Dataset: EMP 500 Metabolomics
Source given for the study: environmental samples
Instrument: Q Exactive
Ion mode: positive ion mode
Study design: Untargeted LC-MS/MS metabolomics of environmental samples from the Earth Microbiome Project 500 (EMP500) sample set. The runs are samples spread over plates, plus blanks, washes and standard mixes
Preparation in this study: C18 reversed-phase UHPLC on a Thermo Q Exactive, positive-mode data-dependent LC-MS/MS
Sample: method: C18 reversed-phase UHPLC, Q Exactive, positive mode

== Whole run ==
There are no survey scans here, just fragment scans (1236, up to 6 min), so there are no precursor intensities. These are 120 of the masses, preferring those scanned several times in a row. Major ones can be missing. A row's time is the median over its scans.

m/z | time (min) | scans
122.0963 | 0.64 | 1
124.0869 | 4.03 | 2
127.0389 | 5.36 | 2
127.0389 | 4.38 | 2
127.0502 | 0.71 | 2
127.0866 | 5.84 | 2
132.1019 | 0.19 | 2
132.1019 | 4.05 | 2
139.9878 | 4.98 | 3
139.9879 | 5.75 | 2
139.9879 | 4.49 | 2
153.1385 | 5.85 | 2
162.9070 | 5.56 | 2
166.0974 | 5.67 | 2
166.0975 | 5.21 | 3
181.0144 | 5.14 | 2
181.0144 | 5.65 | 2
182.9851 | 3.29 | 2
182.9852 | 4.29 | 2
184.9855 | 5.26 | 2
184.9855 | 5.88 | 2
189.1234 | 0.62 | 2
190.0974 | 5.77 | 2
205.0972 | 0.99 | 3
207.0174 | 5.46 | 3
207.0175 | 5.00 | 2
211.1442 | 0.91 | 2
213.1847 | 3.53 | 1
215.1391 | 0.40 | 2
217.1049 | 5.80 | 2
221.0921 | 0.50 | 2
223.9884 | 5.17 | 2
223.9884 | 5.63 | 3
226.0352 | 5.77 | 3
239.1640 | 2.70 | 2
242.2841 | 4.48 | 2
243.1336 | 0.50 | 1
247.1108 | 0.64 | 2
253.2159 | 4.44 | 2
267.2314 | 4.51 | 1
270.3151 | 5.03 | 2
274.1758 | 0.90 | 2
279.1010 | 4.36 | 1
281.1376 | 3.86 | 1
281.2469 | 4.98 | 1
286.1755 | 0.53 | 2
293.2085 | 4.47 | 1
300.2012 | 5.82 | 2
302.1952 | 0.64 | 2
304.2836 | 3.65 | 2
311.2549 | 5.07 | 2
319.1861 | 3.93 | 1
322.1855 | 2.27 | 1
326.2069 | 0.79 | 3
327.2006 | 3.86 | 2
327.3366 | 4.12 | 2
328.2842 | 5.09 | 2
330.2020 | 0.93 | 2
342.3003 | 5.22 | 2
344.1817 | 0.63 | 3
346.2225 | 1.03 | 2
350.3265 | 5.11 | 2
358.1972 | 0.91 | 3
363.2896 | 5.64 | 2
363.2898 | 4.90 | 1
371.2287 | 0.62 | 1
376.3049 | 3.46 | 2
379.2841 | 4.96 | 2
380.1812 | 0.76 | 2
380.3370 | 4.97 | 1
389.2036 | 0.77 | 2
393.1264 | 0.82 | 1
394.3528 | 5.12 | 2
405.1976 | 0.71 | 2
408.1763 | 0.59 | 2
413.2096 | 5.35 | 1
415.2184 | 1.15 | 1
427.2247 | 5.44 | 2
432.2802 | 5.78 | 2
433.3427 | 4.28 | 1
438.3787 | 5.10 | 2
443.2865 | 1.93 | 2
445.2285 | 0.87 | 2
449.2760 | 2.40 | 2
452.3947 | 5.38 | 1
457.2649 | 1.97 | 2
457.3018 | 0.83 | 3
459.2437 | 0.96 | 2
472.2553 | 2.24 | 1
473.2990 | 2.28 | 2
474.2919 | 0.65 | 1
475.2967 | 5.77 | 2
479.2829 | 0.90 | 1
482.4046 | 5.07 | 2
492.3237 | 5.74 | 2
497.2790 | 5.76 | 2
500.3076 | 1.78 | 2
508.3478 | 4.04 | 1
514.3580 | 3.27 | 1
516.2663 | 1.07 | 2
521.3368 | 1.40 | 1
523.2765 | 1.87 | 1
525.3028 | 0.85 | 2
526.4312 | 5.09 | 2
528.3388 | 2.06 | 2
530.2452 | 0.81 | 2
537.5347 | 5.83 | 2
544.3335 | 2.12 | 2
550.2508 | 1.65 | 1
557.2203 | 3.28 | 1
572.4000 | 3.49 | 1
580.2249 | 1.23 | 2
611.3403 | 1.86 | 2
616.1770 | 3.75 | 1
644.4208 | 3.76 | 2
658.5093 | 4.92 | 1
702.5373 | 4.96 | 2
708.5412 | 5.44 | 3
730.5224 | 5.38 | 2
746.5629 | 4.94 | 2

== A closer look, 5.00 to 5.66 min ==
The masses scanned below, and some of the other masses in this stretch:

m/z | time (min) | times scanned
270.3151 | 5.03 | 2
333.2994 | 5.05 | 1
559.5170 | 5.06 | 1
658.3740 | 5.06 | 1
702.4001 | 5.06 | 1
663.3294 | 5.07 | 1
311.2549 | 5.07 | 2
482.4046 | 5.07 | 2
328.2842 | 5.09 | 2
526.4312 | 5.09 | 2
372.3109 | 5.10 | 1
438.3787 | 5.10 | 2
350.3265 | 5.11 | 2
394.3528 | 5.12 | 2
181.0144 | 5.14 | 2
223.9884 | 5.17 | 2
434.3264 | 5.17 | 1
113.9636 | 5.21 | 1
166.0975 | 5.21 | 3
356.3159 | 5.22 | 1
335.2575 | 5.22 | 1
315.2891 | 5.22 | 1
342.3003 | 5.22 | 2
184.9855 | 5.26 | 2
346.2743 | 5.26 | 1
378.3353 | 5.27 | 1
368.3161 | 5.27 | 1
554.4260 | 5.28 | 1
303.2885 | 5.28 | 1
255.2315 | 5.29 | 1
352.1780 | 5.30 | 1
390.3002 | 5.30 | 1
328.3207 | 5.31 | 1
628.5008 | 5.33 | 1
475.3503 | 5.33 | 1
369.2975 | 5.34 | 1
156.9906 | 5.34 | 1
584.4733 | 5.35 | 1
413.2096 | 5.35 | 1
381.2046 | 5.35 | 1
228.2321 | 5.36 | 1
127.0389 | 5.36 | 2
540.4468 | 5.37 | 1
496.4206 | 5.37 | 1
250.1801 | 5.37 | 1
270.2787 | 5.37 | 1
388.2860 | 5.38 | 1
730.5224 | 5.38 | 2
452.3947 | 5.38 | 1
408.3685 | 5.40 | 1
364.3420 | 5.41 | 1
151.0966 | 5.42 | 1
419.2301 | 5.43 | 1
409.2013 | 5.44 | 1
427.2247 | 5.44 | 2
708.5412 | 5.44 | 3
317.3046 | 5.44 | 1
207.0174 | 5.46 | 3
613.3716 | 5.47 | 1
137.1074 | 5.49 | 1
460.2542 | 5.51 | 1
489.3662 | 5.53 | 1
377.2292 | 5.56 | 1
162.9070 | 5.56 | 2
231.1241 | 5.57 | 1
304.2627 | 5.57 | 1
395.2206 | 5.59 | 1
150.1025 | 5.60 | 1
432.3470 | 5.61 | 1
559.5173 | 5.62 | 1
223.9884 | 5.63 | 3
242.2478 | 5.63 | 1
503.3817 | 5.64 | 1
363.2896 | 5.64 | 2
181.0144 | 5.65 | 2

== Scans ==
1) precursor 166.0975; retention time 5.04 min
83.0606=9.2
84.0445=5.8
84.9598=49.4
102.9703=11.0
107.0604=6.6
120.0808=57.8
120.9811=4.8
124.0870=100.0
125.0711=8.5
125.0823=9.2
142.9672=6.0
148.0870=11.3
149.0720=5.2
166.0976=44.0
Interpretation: Losses from the precursor: H2O to 148.0870, C2H2O to 124.0870. Likely formula C8H11N3O ([M+H]+, ion C8H12N3O+).

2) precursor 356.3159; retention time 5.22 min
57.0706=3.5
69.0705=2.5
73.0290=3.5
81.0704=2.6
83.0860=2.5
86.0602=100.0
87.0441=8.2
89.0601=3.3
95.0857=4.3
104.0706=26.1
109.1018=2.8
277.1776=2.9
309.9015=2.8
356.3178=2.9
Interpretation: Likely formula C21H41NO3 ([M+H]+, ion C21H42NO3+). Likely class: Fatty Acyls.

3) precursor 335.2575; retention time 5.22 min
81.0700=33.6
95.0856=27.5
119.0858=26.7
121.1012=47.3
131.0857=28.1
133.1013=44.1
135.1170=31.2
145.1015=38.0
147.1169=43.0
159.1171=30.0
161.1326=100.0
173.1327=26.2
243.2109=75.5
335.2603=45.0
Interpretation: The ion is C21H35O3+.

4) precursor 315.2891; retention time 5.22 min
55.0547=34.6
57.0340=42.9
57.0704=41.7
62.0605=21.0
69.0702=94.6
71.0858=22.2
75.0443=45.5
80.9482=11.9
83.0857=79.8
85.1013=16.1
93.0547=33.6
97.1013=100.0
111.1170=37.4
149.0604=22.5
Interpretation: Probably MG O-16:1, C19H38O3, as [M+H]+.

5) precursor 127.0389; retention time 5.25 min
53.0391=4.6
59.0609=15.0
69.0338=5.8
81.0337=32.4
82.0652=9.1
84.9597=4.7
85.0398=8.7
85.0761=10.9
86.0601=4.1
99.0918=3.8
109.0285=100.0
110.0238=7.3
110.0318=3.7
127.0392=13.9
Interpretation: The ion is C6H7O3+.

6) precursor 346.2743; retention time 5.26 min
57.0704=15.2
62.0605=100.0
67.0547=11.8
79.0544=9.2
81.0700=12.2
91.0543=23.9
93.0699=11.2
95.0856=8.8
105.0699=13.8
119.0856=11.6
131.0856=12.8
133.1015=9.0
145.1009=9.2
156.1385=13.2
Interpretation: N-acylethanolamine; NAE 20:5; C22H35NO2; [M+H]+.

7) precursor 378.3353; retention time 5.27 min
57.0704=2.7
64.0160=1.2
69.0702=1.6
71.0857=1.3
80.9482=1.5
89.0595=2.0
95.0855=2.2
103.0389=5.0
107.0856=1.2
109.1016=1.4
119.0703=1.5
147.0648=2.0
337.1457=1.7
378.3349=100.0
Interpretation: Likely formula C22H45NO2 ([M+Na]+, ion C22H45NNaO2+). Another ion of the same compound would help confirm this.

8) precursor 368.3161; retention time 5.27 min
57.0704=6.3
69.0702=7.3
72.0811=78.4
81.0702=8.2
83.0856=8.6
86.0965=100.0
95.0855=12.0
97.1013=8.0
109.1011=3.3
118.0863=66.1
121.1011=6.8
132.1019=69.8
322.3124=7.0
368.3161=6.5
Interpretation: Tentatively the lipid FA 16:1 amide of leucine (C22H41NO3, [M+H]+).

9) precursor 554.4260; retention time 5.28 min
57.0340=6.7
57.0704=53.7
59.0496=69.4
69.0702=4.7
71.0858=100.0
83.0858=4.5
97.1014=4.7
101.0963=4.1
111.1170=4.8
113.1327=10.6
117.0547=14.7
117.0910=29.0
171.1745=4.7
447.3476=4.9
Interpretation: Likely formula C28H56O9 ([M+NH4]+, ion C28H60NO9+).

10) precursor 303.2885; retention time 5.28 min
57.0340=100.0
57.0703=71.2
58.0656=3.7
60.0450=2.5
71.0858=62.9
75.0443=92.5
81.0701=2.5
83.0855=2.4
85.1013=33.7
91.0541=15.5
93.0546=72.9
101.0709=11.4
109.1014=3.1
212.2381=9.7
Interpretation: Tentatively the lipid MG O-15:0 (C18H38O3, [M+H]+).

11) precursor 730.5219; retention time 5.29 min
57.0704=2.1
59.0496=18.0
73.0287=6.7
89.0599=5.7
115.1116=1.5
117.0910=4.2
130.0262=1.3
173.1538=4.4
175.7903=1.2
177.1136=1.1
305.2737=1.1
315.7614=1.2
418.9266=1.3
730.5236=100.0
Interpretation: [M+Na]+ of C41H73NO8; probably Bacteriohopanetetrol carbapseudopentose ether, CC(CCC(O)C(O)C(O)COC1C(N)C(O)C(O)C1(O)CO)C1CCC2(C)C1CCC1(C)C2CCC2C3(C)CCCC(C)(C)C3CCC21C or a near isomer. Likely class: Prenol lipids. Another ion of the same compound would help confirm this.

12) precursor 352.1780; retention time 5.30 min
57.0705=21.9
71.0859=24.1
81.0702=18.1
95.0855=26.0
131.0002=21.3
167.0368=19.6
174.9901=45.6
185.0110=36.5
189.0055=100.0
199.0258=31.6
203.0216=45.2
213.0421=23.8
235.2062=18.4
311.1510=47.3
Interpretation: Likely metal adduct ion. A better scan would help confirm this.

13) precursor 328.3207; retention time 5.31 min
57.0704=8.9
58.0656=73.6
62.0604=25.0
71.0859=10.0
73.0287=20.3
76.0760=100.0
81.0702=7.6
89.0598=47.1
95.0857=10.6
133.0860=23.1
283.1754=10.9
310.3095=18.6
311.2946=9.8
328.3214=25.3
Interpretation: Likely formula C20H41NO2 ([M+H]+, ion C20H42NO2+). Likely class: Fatty Acyls.
Structure candidates for C20H41NO2 [M+H]+, most likely first:
- N-(2-hydroxypropyl)heptadecanamide, CCCCCCCCCCCCCCCCC(=O)NCC(C)O: 0.28
- CCCCCCCCCCCCCCCCC(=O)N(C)CCO (in silico): 0.06
- none of these: 0.66

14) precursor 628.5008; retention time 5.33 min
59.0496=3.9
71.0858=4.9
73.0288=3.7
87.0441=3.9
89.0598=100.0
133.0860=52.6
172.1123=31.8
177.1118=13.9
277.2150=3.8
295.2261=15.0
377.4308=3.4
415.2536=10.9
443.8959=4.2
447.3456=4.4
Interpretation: The ion is C32H70NO10+. Likely class: Organooxygen compounds.

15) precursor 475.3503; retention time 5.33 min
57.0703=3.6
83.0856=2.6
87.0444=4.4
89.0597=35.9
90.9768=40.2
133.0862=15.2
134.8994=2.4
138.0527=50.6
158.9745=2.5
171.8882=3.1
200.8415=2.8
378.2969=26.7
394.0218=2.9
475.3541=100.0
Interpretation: Fragments with one fitting formula: 133.0862 C6H13O3+, 89.0597 C4H9O2+, 87.0444 C4H7O2+, 83.0856 C6H11+, 57.0703 C4H9+. Commonly read as 133.0862 (polyethylene glycol unit), 89.0597 (polyethylene glycol unit), though other structures fit. No formula scored well. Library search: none.

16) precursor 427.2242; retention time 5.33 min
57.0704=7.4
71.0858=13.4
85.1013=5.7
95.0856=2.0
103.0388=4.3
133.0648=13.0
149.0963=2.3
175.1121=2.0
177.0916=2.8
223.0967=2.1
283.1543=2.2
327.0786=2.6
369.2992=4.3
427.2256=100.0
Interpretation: Fragments with one fitting formula: 149.0963 C10H13O+, 103.0388 C4H7O3+, 85.1013 C6H13+, 71.0858 C5H11+, 57.0704 C4H9+. No formula scored well. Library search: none.

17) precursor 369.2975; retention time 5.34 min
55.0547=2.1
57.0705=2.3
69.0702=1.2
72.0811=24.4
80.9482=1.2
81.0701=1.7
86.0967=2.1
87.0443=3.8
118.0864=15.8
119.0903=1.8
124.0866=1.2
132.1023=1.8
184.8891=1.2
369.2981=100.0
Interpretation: Tentative composition C20H42NaO4+. Another ion of the same compound would help confirm this.

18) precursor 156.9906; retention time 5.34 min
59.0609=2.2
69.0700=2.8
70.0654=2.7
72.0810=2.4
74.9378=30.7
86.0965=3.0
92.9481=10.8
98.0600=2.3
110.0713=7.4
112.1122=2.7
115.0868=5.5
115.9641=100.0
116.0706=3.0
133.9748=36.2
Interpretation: Likely inorganic or metal-containing ion.

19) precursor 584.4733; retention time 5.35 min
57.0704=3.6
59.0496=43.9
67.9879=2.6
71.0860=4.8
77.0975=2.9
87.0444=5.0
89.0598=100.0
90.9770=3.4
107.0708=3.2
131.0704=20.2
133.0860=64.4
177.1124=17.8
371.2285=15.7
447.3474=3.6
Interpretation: Tentatively CCCCCCCCCCCCCCOCCOCCOCCOCCOCCOCCOCCOCCO or a related isomer (C30H62O9, [M+NH4]+). Likely class: Organooxygen compounds.

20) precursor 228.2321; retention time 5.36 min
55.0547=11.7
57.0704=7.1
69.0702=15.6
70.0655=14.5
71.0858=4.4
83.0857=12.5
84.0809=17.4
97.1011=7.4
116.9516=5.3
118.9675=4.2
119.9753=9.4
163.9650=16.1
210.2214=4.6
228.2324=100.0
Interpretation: Losses from the precursor: H2O to 210.2214. Likely formula C14H29NO ([M+H]+, ion C14H30NO+).

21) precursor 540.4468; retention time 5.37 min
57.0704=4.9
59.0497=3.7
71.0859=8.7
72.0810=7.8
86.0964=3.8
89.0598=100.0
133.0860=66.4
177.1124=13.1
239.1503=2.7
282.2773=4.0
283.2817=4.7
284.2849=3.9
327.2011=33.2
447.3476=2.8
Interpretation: Tentatively CCCCCCCCCCCCCCOCCOCCOCCOCCOCCOCCOCCO or a related isomer (C28H58O8, [M+NH4]+). Likely class: Organooxygen compounds.

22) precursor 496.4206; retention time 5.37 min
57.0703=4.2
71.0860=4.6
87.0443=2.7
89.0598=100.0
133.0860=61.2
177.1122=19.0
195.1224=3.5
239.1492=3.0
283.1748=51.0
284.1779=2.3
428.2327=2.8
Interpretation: Likely formula C26H54O7 ([M+NH4]+, ion C26H58NO7+). Likely class: Organooxygen compounds.

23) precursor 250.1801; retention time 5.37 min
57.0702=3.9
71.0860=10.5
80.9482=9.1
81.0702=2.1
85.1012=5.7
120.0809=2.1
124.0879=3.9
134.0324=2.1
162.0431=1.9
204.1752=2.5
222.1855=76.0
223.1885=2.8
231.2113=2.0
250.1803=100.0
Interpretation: Likely formula C15H23NO2 ([M+H]+, ion C15H24NO2+). Likely class: Pyridines and derivatives.

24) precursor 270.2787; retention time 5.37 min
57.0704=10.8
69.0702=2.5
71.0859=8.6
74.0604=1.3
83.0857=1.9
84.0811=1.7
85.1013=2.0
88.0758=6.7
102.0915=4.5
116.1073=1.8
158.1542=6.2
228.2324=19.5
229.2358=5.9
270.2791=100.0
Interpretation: Likely formula C17H35NO ([M+H]+, ion C17H36NO+).

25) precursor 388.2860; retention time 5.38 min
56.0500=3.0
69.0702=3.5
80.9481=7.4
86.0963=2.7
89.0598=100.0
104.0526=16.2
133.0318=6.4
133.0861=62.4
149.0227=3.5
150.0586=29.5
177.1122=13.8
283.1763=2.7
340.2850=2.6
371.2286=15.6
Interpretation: Fragments with one fitting formula: 133.0861 C6H13O3+, 89.0598 C4H9O2+. Commonly read as 133.0861 (polyethylene glycol unit), 89.0598 (polyethylene glycol unit), though other structures fit. No formula scored well. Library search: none.

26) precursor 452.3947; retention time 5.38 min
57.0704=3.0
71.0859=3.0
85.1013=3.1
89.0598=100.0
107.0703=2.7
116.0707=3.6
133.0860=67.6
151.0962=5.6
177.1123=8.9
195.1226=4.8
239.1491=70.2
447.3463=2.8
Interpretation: [M+NH4]+ of C24H50O6; probably CCCCCCCCCCCCCCOCCOCCOCCOCCOCCO or a near isomer. Likely class: Organooxygen compounds.

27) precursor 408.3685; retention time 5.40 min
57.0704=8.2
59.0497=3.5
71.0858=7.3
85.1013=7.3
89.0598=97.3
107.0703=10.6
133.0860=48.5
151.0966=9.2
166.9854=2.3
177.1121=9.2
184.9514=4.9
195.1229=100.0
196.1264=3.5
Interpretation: Tentatively 2-[2-[2-(2-tetradecoxyethoxy)ethoxy]ethoxy]ethanol, CCCCCCCCCCCCCCOCCOCCOCCOCCO or a related isomer (C22H46O5, [M+NH4]+). Likely class: Organooxygen compounds.

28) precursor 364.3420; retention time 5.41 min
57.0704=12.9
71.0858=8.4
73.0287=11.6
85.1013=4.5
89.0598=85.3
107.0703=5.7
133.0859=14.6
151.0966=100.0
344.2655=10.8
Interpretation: Tentatively 2-[2-(2-tetradecoxyethoxy)ethoxy]ethanol, CCCCCCCCCCCCCCOCCOCCOCCO or a related isomer (C20H42O4, [M+NH4]+). Likely class: Organooxygen compounds.

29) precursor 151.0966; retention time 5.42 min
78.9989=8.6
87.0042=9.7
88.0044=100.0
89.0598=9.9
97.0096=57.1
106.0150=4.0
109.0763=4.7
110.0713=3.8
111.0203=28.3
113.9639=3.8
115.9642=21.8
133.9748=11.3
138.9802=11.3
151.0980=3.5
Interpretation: The ion is C6H15O4+. Some main peaks are unassigned, so the spectrum may be mixed.

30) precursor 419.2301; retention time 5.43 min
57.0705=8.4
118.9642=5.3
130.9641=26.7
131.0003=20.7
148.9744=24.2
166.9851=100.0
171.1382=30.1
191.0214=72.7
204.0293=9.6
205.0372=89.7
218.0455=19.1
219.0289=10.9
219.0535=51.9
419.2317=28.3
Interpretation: Fragments with one fitting formula: 171.1382 C10H19O2+, 57.0705 C4H9+. No formula scored well. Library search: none.

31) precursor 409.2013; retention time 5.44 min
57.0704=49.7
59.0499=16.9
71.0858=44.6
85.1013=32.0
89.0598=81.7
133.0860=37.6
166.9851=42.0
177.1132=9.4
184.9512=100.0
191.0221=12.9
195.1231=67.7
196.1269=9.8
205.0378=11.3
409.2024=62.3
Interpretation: Fragments with one fitting formula: 133.0860 C6H13O3+, 89.0598 C4H9O2+, 85.1013 C6H13+, 71.0858 C5H11+, 57.0704 C4H9+. Commonly read as 133.0860 (polyethylene glycol unit), 89.0598 (polyethylene glycol unit), though other structures fit. No formula scored well. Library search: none.

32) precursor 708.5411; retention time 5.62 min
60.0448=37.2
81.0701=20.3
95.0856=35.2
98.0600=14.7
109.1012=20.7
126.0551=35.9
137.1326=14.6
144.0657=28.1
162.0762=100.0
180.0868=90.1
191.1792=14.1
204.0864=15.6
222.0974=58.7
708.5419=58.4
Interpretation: This mass peaks at the same time as that of scan 11, and together they fit one molecule, C41H73NO8, as [M+Na]+ there and [M+H]+ here. Formula C41H73NO8, ion [M+H]+. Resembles Bacteriohopanetetrol carbapseudopentose ether (CC(CCC(O)C(O)C(O)COC1C(N)C(O)C(O)C1(O)CO)C1CCC2(C)C1CCC1(C)C2CCC2C3(C)CCCC(C)(C)C3CCC21C) but not peak for peak; possibly an isomer. (Lipids and lipid-like molecules / Prenol lipids)

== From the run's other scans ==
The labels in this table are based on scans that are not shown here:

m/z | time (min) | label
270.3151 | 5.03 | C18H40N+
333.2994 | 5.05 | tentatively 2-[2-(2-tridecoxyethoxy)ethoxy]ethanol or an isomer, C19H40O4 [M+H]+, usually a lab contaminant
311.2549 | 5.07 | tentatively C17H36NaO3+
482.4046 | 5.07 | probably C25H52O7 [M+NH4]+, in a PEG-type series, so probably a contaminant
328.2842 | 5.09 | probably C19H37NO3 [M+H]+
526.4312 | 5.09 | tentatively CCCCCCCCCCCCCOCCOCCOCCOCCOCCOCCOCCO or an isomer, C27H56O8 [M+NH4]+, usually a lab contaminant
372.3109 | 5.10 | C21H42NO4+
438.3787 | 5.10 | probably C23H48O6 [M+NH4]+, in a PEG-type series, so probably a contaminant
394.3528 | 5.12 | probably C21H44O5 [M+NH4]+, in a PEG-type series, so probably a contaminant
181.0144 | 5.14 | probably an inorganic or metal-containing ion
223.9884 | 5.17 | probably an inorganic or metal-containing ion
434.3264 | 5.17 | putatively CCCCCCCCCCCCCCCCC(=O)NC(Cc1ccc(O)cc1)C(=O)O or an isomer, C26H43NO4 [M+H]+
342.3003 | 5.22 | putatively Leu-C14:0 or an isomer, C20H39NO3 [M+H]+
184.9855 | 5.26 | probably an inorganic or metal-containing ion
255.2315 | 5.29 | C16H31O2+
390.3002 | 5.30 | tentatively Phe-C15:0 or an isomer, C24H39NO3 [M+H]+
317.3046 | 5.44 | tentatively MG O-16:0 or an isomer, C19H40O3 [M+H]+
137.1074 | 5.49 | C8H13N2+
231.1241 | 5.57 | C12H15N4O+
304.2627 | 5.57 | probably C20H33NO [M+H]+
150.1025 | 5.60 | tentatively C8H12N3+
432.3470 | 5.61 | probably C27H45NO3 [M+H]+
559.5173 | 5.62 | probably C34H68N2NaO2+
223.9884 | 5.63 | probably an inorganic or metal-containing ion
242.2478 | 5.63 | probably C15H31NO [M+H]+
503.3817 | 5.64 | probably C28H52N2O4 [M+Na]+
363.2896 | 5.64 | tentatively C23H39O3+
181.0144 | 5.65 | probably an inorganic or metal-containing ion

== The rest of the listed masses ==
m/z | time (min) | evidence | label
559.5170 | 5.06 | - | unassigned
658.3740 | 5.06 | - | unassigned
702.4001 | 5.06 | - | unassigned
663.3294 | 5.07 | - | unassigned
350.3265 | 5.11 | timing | probably [M+NH4]+ of the molecule that gives 333.2994 (tentatively 2-[2-(2-tridecoxyethoxy)ethoxy]ethanol or an isomer), usually a lab contaminant
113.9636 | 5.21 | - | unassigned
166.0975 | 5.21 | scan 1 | probably C8H11N3O [M+H]+
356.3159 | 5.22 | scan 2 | probably C21H41NO3 [M+H]+
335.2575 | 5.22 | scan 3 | C21H35O3+
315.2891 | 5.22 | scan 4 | likely MG O-16:1, C19H38O3 [M+H]+
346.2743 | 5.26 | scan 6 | NAE 20:5, C22H35NO2 [M+H]+
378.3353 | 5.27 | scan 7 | probably C22H45NO2 [M+Na]+
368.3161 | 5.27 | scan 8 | tentatively FA 16:1 amide of leucine, C22H41NO3 [M+H]+
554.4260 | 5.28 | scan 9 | probably C28H56O9 [M+NH4]+
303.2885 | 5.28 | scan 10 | tentatively MG O-15:0, C18H38O3 [M+H]+
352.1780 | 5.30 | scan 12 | probably a metal adduct ion
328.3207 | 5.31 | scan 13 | probably C20H41NO2 [M+H]+
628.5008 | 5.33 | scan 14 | C32H70NO10+, in a PEG-type series, so probably a contaminant
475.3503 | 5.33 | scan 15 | unassigned
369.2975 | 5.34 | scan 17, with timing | probably [M+Na]+ of the molecule that gives 364.3420 (tentatively 2-[2-(2-tetradecoxyethoxy)ethoxy]ethanol or an isomer), usually a lab contaminant
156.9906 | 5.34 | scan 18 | probably an inorganic or metal-containing ion
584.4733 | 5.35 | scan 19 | tentatively CCCCCCCCCCCCCCOCCOCCOCCOCCOCCOCCOCCOCCO or an isomer, C30H62O9 [M+NH4]+, usually a lab contaminant
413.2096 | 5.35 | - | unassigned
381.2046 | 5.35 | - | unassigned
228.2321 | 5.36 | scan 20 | probably C14H29NO [M+H]+
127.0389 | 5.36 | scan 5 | C6H7O3+
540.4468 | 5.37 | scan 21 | tentatively CCCCCCCCCCCCCCOCCOCCOCCOCCOCCOCCOCCO or an isomer, C28H58O8 [M+NH4]+, usually a lab contaminant
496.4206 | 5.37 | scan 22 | probably C26H54O7 [M+NH4]+, in a PEG-type series, so probably a contaminant
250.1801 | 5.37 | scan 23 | probably C15H23NO2 [M+H]+
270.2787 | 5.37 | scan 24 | probably C17H35NO [M+H]+
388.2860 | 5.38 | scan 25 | unassigned
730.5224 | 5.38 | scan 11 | likely Bacteriohopanetetrol carbapseudopentose ether or an isomer, C41H73NO8 [M+Na]+
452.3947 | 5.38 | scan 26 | likely CCCCCCCCCCCCCCOCCOCCOCCOCCOCCO or an isomer, C24H50O6 [M+NH4]+, usually a lab contaminant
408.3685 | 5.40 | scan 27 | tentatively 2-[2-[2-(2-tetradecoxyethoxy)ethoxy]ethoxy]ethanol or an isomer, C22H46O5 [M+NH4]+, usually a lab contaminant
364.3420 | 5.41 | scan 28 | tentatively 2-[2-(2-tetradecoxyethoxy)ethoxy]ethanol or an isomer, C20H42O4 [M+NH4]+, usually a lab contaminant
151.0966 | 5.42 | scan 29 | probably C6H15O4+ (the spectrum may be mixed)
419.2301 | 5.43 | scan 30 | unassigned
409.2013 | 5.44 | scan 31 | unassigned
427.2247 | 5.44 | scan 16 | unassigned
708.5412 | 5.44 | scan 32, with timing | probably [M+H]+ of the molecule that gives 730.5224 (C41H73NO8)
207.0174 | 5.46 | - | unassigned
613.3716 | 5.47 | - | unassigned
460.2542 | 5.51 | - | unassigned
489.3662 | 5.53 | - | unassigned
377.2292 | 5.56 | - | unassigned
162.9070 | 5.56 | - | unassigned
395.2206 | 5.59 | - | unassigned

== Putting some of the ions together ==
- At 5.05 min, 2 masses probably come from one molecule, tentatively 2-[2-(2-tridecoxyethoxy)ethoxy]ethanol or an isomer (C19H40O4), usually a lab contaminant: 333.2994 [M+H]+ and 350.3265 [M+NH4]+.
- At 5.38 min, 2 masses probably come from one molecule, likely Bacteriohopanetetrol carbapseudopentose ether or an isomer (C41H73NO8): 730.5224 [M+Na]+ and 708.5412 [M+H]+.
- At 5.41 min, 2 masses probably come from one molecule, tentatively 2-[2-(2-tetradecoxyethoxy)ethoxy]ethanol or an isomer (C20H42O4), usually a lab contaminant: 364.3420 [M+NH4]+ and 369.2975 [M+Na]+.